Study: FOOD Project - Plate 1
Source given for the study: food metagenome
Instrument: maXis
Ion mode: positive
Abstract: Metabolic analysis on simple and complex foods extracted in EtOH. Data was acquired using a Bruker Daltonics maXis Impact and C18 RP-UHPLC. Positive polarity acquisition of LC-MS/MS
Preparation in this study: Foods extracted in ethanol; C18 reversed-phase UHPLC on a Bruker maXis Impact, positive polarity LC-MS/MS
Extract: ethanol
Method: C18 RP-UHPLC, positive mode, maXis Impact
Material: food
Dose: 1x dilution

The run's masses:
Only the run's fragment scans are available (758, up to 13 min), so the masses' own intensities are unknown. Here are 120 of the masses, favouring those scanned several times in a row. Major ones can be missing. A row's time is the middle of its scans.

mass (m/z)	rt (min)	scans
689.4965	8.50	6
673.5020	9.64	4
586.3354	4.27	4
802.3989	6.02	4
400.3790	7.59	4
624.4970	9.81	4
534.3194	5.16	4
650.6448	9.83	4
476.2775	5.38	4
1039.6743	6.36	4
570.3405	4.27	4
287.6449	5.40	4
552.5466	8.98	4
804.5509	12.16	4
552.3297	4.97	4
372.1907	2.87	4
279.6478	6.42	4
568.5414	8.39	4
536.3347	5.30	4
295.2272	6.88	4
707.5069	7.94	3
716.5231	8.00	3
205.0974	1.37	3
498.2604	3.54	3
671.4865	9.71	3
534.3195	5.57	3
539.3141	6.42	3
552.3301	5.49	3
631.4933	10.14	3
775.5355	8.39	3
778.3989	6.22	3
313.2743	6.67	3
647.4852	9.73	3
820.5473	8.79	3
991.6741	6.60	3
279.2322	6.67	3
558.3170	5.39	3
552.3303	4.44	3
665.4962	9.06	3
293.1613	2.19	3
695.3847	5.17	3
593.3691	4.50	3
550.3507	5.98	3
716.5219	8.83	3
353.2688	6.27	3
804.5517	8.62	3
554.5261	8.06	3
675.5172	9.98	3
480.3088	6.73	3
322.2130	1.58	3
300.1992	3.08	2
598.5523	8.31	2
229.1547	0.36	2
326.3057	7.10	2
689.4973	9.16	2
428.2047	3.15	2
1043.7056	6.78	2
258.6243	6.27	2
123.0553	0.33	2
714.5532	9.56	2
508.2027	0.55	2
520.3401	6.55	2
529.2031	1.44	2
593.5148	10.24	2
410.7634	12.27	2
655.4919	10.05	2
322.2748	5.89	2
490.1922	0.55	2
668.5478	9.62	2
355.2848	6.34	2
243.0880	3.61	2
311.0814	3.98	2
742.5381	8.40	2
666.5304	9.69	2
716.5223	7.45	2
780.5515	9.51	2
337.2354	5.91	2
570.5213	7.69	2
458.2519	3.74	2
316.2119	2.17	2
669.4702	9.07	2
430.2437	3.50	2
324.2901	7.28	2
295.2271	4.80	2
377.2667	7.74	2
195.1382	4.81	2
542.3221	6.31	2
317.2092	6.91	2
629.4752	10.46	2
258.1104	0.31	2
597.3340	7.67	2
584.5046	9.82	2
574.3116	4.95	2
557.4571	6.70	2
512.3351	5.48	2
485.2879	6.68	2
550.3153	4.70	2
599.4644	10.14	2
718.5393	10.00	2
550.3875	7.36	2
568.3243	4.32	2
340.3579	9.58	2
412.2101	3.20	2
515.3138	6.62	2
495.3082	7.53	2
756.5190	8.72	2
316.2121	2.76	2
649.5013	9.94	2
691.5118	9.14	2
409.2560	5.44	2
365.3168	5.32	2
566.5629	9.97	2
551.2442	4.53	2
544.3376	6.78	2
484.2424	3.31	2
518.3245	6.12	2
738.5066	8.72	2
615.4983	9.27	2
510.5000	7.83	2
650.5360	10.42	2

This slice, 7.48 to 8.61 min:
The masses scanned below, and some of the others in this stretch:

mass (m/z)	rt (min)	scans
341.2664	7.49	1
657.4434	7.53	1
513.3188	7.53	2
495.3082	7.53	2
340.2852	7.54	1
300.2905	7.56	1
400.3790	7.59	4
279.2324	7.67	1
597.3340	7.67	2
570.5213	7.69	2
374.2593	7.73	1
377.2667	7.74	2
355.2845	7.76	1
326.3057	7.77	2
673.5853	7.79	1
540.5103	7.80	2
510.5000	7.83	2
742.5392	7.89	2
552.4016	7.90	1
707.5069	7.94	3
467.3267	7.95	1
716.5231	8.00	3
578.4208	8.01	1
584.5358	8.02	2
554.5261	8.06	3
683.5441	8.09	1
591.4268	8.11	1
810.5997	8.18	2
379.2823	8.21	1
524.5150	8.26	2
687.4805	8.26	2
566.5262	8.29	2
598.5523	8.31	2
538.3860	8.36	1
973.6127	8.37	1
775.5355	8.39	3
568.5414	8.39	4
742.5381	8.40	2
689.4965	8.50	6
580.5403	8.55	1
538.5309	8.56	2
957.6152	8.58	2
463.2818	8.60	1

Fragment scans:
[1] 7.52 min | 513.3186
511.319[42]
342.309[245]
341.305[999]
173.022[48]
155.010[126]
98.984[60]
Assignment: Probably LPG 18:0, C24H49O9P, as [M+H]+. Estimated probability 0.74.
Peak assignments:
  98.984 = H4O4P+
  155.010 = C3H8O5P+
  173.022 = C3H10O6P+
  341.305 = C21H41O3+

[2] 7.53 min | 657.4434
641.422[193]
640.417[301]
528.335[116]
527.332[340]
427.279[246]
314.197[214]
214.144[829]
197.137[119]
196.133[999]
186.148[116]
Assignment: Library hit: Enniatin B; C33H57N3O9; [M+NH4]+; C1(C(C)C)C(=O)OC(C(C)C)C(=O)N(C)C(C(C)C)C(=O)OC(C(C)C)C(=O)N(C)C(C(C)C)C(=O)OC(C(C)C)C(=O)N1C. Class: Organic acids and derivatives > Peptidomimetics.
Peak assignments:
  186.148 = C10H20NO2+
  196.133 = C11H18NO2+
  214.144 = C11H20NO3+
  314.197 = C16H28NO5+
  427.279 = C22H39N2O6+
  527.332 = C27H47N2O8+
  640.417 = C33H58N3O9+ (loss of NH3)

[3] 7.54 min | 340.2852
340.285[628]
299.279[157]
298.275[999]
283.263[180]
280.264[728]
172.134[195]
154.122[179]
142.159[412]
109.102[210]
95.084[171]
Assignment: Ion C20H38NO3+, likely [M+H]+ of C20H37NO3; structure open. Estimated probability 0.78. Class: Fatty Acyls.
Peak assignments:
  109.102 = C8H13+
  142.159 = C9H20N+
  154.122 = C9H16NO+
  172.134 = C9H18NO2+
  280.264 = C18H34NO+ (loss of C2H4O2)
  283.263 = C18H35O2+ (loss of C2H3NO)
  298.275 = C18H36NO2+ (loss of C2H2O)
  340.285 = C20H38NO3+ precursor

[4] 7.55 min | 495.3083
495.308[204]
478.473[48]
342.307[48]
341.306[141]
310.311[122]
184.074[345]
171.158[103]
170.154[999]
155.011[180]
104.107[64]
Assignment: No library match. Formula: undetermined. Low-mass fragments fit 170.154 C10H20NO+, 104.107 C5H14NO+.

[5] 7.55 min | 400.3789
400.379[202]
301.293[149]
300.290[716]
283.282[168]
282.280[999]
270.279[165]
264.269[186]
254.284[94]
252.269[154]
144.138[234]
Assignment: Ion C24H50NO3+, likely [M+H]+ of C24H49NO3; structure open. Estimated probability 0.78.
Peak assignments:
  144.138 = C8H18NO+
  252.269 = C17H34N+
  254.284 = C17H36N+
  270.279 = C17H36NO+
  282.280 = C18H36NO+
  300.290 = C18H38NO2+
  400.379 = C24H50NO3+ precursor

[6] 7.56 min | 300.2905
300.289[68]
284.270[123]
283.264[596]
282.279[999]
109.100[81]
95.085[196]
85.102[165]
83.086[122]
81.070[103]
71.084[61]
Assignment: Tentative: Palmitoylethanolamide (C18H37NO2, [M+H]+), O=C(CCCCCCCCCCCCCCC)NCCO, or a close isomer. The spectrum does not place double bonds or branches. (Organic acids and derivatives / Carboximidic acids and derivatives).
Peak assignments:
  85.102 = C6H13+
  282.279 = C18H36NO+ (loss of H2O)
  283.264 = C18H35O2+ (loss of NH3)
  300.289 = C18H38NO2+ precursor

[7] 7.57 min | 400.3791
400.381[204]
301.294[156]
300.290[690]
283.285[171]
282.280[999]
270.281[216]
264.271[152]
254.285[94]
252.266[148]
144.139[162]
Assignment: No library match. Ranked ion formulas (unconfirmed): C24H50NO3+, score 0.94. Top candidate: [M+H]+ of C24H49NO3. If C24H50NO3+: assigned product ions: 300.290 C18H38NO2+, 282.280 C18H36NO+, 254.285 C17H36N+, 144.139 C8H18NO+.

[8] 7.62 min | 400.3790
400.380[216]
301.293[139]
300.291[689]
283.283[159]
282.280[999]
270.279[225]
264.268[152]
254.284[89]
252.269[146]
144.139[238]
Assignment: Ion C24H50NO3+, likely [M+H]+ of C24H49NO3; structure open. Estimated probability 0.79.
Peak assignments:
  144.139 = C8H18NO+
  252.269 = C17H34N+
  254.284 = C17H36N+
  270.279 = C17H36NO+
  282.280 = C18H36NO+
  300.291 = C18H38NO2+
  400.380 = C24H50NO3+ precursor

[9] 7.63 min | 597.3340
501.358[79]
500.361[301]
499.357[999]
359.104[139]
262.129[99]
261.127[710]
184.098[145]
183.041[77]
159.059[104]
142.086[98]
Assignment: Tentatively hexadecanoyl-4'-phosphopantetheine, CCCCCCCCCCCCCCCC(=O)SCCNC(=O)CCNC(=O)C(O)C(C)(C)COP(=O)(O)O or a related isomer (C27H53N2O8PS, [M+H]+). Estimated probability 0.64.
Peak assignments:
  142.086 = C7H12NO2+
  159.059 = C6H11N2OS+
  183.041 = C5H12O5P+
  184.098 = C9H14NO3+
  359.104 = C11H24N2O7PS+
  499.357 = C27H51N2O4S+ (loss of H3PO4)

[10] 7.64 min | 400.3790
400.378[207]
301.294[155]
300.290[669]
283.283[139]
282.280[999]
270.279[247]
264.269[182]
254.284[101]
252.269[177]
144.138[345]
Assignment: Ion C24H50NO3+, likely [M+H]+ of C24H49NO3; structure open. Estimated probability 0.79.
Peak assignments:
  144.138 = C8H18NO+
  252.269 = C17H34N+
  254.284 = C17H36N+
  270.279 = C17H36NO+
  282.280 = C18H36NO+
  300.290 = C18H38NO2+
  400.378 = C24H50NO3+ precursor

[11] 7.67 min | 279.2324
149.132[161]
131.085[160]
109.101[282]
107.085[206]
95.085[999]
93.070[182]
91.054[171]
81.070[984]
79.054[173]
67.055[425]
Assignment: Probably FA 18:3, C18H30O2, as [M+H]+. Estimated probability 0.80.
Peak assignments:
  67.055 = C5H7+
  79.054 = C6H7+
  81.070 = C6H9+
  91.054 = C7H7+
  93.070 = C7H9+
  95.085 = C7H11+
  107.085 = C8H11+
  109.101 = C8H13+
  131.085 = C10H11+
  149.132 = C11H17+

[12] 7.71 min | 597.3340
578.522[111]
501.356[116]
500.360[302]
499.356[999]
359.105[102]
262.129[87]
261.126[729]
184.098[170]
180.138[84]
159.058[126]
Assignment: Tentatively hexadecanoyl-4'-phosphopantetheine, CCCCCCCCCCCCCCCC(=O)SCCNC(=O)CCNC(=O)C(O)C(C)(C)COP(=O)(O)O or a related isomer (C27H53N2O8PS, [M+H]+). Estimated probability 0.63.
Peak assignments:
  159.058 = C6H11N2OS+
  180.138 = C11H18NO+
  184.098 = C9H14NO3+
  261.126 = C11H21N2O3S+
  359.105 = C11H24N2O7PS+
  499.356 = C27H51N2O4S+ (loss of H3PO4)

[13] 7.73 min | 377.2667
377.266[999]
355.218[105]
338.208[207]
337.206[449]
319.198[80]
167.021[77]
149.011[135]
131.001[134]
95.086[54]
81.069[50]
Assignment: Ion formula C21H38NaO4+; adduct and structure open. Another ion of the same compound would help confirm this. Much of the strong signal is not assigned to this ion.

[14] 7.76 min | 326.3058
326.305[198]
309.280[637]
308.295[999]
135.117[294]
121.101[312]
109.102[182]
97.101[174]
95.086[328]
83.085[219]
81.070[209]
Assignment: Tentatively the lipid NAE 18:1 (C20H39NO2, [M+H]+). Estimated probability 0.52.
Peak assignments:
  81.070 = C6H9+
  83.085 = C6H11+
  95.086 = C7H11+
  97.101 = C7H13+
  109.102 = C8H13+
  121.101 = C9H13+
  135.117 = C10H15+
  308.295 = C20H38NO+ (loss of H2O)
  309.280 = C20H37O2+ (loss of NH3)
  326.305 = C20H40NO2+ precursor

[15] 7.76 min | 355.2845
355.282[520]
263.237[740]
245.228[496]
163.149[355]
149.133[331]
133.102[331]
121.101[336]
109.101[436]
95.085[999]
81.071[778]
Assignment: C21H38O4, seen as [M+H]+: MG 18:2. The chain is known only by its carbons and double bonds. Class: monoacylglycerol.
Peak assignments:
  81.071 = C6H9+
  95.085 = C7H11+
  109.101 = C8H13+
  121.101 = C9H13+
  149.133 = C11H17+
  263.237 = C18H31O+ (loss of C3H8O3)
  355.282 = C21H39O4+ precursor

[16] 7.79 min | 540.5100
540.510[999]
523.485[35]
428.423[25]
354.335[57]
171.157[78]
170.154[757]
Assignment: Ion formula probably C32H66N3O3+. Estimated probability 0.61.
Peak assignments:
  170.154 = C10H20NO+
  523.485 = C32H63N2O3+ (loss of NH3)
  540.510 = C32H66N3O3+ precursor

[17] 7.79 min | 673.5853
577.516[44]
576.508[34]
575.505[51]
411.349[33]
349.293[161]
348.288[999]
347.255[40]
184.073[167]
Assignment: Comes out with scan 14, and together they fit one molecule, C20H39NO2, as [M+H]+ there and [2M+Na]+ here. Lipid NAE 18:1 (C20H39NO2, [2M+Na]+); chains and positions are not fixed. Another ion of the same compound would help confirm this. Estimated probability 0.91.
Peak assignments:
  348.288 = C20H39NNaO2+
  575.505 = C37H67O4+
  577.516 = C35H70NaO4+ (loss of C5H8N2)

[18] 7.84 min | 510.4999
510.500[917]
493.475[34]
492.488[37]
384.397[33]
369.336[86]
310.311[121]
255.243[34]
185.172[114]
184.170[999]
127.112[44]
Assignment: Ion C31H64N3O2+, likely [M+H]+ of C31H63N3O2; structure open. Estimated probability 0.97. Class: Fatty Acyls.
Peak assignments:
  127.112 = C8H15O+
  184.170 = C11H22NO+
  310.311 = C20H40NO+
  510.500 = C31H64N3O2+ precursor
Chance of each structure for C31H63N3O2 [M+H]+:
  CCCCCCCCCCCCCCCC(=O)NCCCCNCCCNC(=O)CCCCCCC (in silico) 0.20
  not listed 0.80

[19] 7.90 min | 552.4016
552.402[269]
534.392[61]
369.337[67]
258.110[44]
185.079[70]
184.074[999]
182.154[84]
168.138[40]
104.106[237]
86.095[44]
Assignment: Fragments are those of a lysophosphatidylcholine. Mass fits LPC 20:0, C28H58NO7P, as [M+H]+.
Peak assignments:
  104.106 = C5H14NO+
  182.154 = C11H20NO+
  258.110 = C8H21NO6P+
  369.337 = C23H45O3+
  534.392 = C28H57NO6P+ (loss of H2O)
  552.402 = C28H59NO7P+ precursor

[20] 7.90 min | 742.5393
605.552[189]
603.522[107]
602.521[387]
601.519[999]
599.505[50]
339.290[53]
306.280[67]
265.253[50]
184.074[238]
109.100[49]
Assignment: Ion formula C41H77NO8P+; adduct and structure open. Estimated probability 0.98. Class: Glycerophospholipids.
Peak assignments:
  109.100 = C8H13+
  265.253 = C18H33O+
  306.280 = C20H36NO+
  339.290 = C21H39O3+
  599.505 = C39H67O4+
  601.519 = C39H69O4+
  605.552 = C39H73O4+

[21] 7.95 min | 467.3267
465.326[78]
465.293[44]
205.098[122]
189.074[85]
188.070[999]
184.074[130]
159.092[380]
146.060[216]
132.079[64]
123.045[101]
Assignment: FA 18:2 amide of tryptophan, C29H42N2O3, [M+H]+ (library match). Class: N-acyl amide.
Peak assignments:
  146.060 = C9H8NO+
  159.092 = C10H11N2+
  188.070 = C11H10NO2+
  205.098 = C11H13N2O2+

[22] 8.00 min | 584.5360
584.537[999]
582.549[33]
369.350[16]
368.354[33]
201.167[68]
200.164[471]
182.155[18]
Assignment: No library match. Ranked ion formulas (unconfirmed): C34H70N3O4+, score 0.59.

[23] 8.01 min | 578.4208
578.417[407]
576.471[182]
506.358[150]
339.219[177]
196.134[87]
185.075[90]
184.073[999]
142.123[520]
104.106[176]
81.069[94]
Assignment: Level 3: LPC 22:1 | C30H60NO7P | [M+H]+.
Peak assignments:
  81.069 = C6H9+
  104.106 = C5H14NO+
  142.123 = C8H16NO+
  196.134 = C11H18NO2+
  578.417 = C30H61NO7P+ precursor

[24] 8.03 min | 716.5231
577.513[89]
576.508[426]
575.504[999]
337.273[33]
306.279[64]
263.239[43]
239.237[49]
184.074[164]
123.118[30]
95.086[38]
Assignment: Ion formula C39H75NO8P+; adduct and structure open. Estimated probability 1.00. Class: Glycerophospholipids.
Peak assignments:
  239.237 = C16H31O+
  306.279 = C20H36NO+
  575.504 = C37H67O4+

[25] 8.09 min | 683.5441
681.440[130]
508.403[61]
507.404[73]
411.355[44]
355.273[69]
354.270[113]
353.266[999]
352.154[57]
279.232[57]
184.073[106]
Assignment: Ion formula C38H76NaO8+; adduct and structure open. Estimated probability 0.95.
Peak assignments:
  279.232 = C18H31O2+
  353.266 = C19H38NaO4+

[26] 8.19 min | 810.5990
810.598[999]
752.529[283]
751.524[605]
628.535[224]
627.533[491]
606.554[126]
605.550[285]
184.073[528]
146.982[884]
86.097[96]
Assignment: C44H86NO8P, [M+Na]+: PC 36:1 or an isomer (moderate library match). Compound class: phosphatidylcholine.
Peak assignments:
  146.982 = C2H5NaO4P+
  751.524 = C41H77NaO8P+ (loss of C3H9N)
  810.598 = C44H86NNaO8P+ precursor

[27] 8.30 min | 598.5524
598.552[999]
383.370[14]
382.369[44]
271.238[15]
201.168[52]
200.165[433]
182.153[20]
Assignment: Ion formula probably C35H72N3O4+. Estimated probability 0.50.
Peak assignments:
  182.153 = C11H20NO+
  200.165 = C11H22NO2+
  382.369 = C24H48NO2+
  598.552 = C35H72N3O4+ precursor

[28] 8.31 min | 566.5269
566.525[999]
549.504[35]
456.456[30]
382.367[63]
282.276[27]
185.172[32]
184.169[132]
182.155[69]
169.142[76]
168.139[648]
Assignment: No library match. Ranked ion formulas (unconfirmed): C34H68N3O3+, score 0.77. Top candidate: [M+H]+ of C34H67N3O3. If C34H68N3O3+: fragments: 456.456 C32H58N+, 382.367 C24H48NO2+, 184.169 C11H22NO+, 168.139 C10H18NO+.

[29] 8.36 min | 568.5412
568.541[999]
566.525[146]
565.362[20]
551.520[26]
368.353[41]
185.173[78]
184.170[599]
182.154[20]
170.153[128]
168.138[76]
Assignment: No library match. Ranked ion formulas (unconfirmed): C34H70N3O3+, score 0.26.

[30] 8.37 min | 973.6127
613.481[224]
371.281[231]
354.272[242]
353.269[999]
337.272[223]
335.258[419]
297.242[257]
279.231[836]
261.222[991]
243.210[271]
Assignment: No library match. Formula: undetermined.

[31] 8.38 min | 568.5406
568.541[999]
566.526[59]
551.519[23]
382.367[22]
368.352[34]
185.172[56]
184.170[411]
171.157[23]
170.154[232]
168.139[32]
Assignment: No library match. Ranked ion formulas (unconfirmed): C34H70N3O3+, score 0.21. Low-mass fragments fit 170.154 C10H20NO+.

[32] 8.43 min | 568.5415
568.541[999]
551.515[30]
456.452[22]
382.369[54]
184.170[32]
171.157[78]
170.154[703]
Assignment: Best formula C34H69N3O3 as [M+H]+; not identified further.
Peak assignments:
  170.154 = C10H20NO+
  184.170 = C11H22NO+
  382.369 = C24H48NO2+
  551.515 = C34H67N2O3+ (loss of NH3)
  568.541 = C34H70N3O3+ precursor

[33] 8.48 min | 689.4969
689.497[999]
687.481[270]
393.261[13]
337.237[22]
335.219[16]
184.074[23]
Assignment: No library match. Ranked ion formulas (unconfirmed): C39H70NaO8+, score 0.38.

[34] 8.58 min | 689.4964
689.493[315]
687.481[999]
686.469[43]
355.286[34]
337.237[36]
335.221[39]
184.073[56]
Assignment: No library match. Ranked ion formulas (unconfirmed): C39H70NaO8+, score 0.47.

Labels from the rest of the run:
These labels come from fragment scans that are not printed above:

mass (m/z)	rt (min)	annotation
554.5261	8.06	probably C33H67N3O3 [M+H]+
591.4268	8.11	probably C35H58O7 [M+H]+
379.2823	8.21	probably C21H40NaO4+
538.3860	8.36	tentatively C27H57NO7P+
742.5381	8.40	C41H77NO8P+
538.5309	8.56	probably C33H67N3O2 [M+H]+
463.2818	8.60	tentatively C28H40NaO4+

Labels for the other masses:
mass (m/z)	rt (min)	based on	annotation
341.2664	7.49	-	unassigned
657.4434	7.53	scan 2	putatively Enniatin B, C33H57N3O9 [M+NH4]+
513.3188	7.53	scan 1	likely LPG 18:0, C24H49O9P [M+H]+
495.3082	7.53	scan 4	unassigned
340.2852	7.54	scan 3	probably C20H37NO3 [M+H]+
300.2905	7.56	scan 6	tentatively Palmitoylethanolamide or an isomer, C18H37NO2 [M+H]+
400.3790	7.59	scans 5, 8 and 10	probably C24H49NO3 [M+H]+
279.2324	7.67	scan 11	likely FA 18:3, C18H30O2 [M+H]+
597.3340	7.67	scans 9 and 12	tentatively hexadecanoyl-4'-phosphopantetheine or an isomer, C27H53N2O8PS [M+H]+
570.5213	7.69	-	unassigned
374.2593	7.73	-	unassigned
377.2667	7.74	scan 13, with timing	probably [M+Na]+ of the molecule that gives 355.2845 (putatively MG 18:2)
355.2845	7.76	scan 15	putatively MG 18:2, C21H38O4 [M+H]+
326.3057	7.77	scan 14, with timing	probably [M+H]+ of the molecule that gives 673.5853 (likely NAE 18:1)
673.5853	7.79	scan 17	likely NAE 18:1, C20H39NO2 [2M+Na]+
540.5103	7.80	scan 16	tentatively C32H66N3O3+
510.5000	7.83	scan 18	probably C31H63N3O2 [M+H]+
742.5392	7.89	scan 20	C41H77NO8P+
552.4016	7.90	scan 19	LPC 20:0, C28H58NO7P [M+H]+
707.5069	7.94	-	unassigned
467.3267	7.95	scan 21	putatively FA 18:2 amide of tryptophan, C29H42N2O3 [M+H]+
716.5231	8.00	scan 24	C39H75NO8P+
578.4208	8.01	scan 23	LPC 22:1, C30H60NO7P [M+H]+
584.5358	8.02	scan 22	unassigned
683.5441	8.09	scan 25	C38H76NaO8+
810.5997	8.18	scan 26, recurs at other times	tentatively PC 36:1 or an isomer, C44H86NO8P [M+Na]+ (perhaps background, or a peak's tail)
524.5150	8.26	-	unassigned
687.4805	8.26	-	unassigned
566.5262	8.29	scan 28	unassigned
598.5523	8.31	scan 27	tentatively C35H72N3O4+
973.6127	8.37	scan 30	unassigned
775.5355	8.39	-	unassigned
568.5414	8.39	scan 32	probably C34H69N3O3 [M+H]+
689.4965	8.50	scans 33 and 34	unassigned
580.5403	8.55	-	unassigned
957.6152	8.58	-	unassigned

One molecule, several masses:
- At 7.76 min, 2 masses probably come from one molecule, putatively MG 18:2 (C21H38O4): 355.2845 [M+H]+ and 377.2667 [M+Na]+.
- At 7.79 min, 2 masses probably come from one molecule, likely NAE 18:1 (C20H39NO2): 673.5853 [2M+Na]+ and 326.3057 [M+H]+.